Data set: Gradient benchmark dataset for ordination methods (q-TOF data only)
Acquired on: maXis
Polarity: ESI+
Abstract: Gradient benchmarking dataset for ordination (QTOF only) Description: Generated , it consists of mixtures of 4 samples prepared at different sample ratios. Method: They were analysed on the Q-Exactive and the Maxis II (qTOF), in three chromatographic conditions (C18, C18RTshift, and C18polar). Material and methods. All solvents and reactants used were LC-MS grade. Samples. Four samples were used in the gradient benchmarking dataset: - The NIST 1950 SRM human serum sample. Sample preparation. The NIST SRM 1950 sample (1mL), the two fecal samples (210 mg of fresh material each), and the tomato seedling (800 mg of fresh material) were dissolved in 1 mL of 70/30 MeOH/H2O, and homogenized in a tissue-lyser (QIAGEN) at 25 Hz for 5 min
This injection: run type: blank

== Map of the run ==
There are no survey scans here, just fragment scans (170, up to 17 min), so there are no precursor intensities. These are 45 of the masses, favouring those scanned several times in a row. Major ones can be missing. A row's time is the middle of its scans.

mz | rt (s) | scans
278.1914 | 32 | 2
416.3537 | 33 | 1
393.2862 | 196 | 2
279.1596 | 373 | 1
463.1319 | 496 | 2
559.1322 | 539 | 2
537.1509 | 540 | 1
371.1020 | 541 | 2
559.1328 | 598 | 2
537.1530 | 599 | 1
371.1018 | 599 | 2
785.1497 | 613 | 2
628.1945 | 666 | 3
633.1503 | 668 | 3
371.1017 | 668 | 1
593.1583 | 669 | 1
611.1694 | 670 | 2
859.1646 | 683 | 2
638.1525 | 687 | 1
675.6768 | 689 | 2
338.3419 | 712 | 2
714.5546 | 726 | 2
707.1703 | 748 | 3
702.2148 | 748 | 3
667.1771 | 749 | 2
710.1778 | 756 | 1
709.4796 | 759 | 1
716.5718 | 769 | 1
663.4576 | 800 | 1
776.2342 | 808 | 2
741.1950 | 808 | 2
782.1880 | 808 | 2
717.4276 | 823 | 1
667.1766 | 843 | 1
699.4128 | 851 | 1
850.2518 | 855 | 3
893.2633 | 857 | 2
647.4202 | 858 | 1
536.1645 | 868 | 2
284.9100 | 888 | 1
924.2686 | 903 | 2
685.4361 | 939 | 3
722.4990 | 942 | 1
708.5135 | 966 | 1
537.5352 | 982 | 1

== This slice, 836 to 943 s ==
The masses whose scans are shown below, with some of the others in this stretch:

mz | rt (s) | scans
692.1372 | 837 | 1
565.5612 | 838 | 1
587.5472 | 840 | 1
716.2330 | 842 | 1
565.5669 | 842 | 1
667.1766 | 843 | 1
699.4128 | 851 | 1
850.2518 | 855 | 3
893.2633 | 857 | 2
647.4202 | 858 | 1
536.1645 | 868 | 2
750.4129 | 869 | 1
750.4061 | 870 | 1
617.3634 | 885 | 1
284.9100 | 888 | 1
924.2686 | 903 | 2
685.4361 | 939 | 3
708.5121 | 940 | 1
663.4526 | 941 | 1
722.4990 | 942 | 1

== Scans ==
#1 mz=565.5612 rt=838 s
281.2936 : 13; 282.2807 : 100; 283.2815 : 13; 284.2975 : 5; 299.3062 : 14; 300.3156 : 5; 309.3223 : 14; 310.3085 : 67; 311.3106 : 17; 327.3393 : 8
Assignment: [M+H]+ of C36H72N2O2; a weak lead is N-[2-(hexadecanoylamino)ethyl]octadecanamide, CCCCCCCCCCCCCCCCCC(=O)NCCNC(=O)CCCCCCCCCCCCCCC or something close to it. A better scan would help confirm this.
Assigned peaks:
- 281.2936: C18H37N2+
- 282.2807: C18H36NO+
- 284.2975: C18H38NO+
- 299.3062: C18H39N2O+
- 310.3085: C20H40NO+
- 327.3393: C20H43N2O+

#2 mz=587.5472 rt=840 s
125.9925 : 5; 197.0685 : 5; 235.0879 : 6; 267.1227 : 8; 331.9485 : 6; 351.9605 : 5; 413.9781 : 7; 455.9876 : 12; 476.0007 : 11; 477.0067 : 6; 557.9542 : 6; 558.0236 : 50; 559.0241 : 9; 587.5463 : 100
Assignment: Elutes with scan 1, and the two masses fit one molecule, C36H72N2O2, as [M+H]+ there and [M+Na]+ here. So this ion is probably C36H72N2NaO2+.

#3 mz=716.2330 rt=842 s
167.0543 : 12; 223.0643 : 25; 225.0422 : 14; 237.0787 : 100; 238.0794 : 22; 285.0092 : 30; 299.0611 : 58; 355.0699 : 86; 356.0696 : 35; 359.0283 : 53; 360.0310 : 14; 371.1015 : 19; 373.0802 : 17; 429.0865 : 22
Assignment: Likely siloxane background ion.

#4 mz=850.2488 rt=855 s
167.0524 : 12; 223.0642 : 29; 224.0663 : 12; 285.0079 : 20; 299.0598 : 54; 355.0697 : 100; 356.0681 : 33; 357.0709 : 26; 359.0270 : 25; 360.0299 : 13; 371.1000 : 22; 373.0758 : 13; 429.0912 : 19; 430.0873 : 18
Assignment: Likely siloxane background ion.

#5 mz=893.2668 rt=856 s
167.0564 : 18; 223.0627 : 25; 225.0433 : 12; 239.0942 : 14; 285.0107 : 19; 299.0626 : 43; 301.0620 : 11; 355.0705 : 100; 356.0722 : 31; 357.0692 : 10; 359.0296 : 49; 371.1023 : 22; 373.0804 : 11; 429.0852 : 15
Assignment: Likely siloxane background ion.

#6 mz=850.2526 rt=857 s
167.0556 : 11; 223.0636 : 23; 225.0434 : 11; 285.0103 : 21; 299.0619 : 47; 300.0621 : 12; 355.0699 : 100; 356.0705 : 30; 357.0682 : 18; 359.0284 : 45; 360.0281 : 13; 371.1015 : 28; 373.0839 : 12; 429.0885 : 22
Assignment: Likely siloxane background ion.

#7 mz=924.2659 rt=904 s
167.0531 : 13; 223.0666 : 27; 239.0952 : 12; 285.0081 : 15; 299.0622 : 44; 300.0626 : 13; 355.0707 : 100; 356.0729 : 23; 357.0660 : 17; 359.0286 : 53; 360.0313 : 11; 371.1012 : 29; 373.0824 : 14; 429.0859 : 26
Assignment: Likely siloxane background ion.

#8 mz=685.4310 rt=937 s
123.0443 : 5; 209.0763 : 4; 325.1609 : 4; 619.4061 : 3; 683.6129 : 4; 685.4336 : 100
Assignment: Tentative composition C42H63NaO4P+. This ion alone may not settle the call.

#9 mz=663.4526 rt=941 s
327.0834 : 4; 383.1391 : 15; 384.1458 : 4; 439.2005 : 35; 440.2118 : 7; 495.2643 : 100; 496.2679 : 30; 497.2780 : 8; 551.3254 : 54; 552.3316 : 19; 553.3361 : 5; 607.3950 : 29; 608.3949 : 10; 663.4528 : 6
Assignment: [M+H]+ of C42H63O4P, probably Tris(2,4-di-tert-butylphenyl)phosphate, CC(C)(C)c1ccc(OP(=O)(Oc2ccc(C(C)(C)C)cc2C(C)(C)C)Oc2ccc(C(C)(C)C)cc2C(C)(C)C)c(C(C)(C)C)c1. Likely class: Organic phosphoric acids and derivatives.
Structure candidates for C42H63O4P [M+H]+, most likely first:
- Tris(2,4-di-tert-butylphenyl)phosphate, CC(C)(C)c1ccc(OP(=O)(Oc2ccc(C(C)(C)C)cc2C(C)(C)C)Oc2ccc(C(C)(C)C)cc2C(C)(C)C)c(C(C)(C)C)c1: 84%
- something else: 16%
Assigned peaks:
- 383.1391: C22H24O4P+
- 439.2005: C26H32O4P+
- 495.2643: C30H40O4P+
- 497.2780: C30H42O4P+
- 551.3254: C34H48O4P+
- 607.3950: C38H56O4P+ loss of C4H8
- 663.4528: C42H64O4P+ precursor

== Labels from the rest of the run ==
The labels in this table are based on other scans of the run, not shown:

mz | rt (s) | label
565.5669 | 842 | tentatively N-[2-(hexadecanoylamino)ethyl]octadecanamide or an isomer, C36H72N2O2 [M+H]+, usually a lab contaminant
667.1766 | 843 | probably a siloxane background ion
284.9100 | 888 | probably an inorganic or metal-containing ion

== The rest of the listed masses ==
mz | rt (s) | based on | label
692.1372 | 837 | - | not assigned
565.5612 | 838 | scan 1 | tentatively N-[2-(hexadecanoylamino)ethyl]octadecanamide or an isomer, C36H72N2O2 [M+H]+, usually a lab contaminant
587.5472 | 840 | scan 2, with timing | probably [M+Na]+ of the molecule that gives 565.5612 (tentatively N-[2-(hexadecanoylamino)ethyl]octadecanamide or an isomer), usually a lab contaminant
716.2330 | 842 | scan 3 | probably a siloxane background ion
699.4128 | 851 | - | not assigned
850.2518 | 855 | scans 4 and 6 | probably a siloxane background ion
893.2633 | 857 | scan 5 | probably a siloxane background ion
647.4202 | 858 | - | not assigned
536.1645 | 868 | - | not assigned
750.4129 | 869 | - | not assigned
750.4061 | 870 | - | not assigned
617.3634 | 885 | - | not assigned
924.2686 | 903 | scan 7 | probably a siloxane background ion
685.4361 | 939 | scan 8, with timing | probably [M+Na]+ of the molecule that gives 663.4526 (likely Tris(2,4-di-tert-butylphenyl)phosphate), usually a lab contaminant
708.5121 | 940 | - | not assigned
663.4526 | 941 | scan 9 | likely Tris(2,4-di-tert-butylphenyl)phosphate, C42H63O4P [M+H]+, usually a lab contaminant
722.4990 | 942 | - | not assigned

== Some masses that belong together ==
- At 838 s, 2 masses probably come from one molecule, tentatively N-[2-(hexadecanoylamino)ethyl]octadecanamide or an isomer (C36H72N2O2), usually a lab contaminant: 565.5612 [M+H]+ and 587.5472 [M+Na]+.
- At 941 s, 2 masses probably come from one molecule, likely Tris(2,4-di-tert-butylphenyl)phosphate (C42H63O4P), usually a lab contaminant: 663.4526 [M+H]+ and 685.4361 [M+Na]+.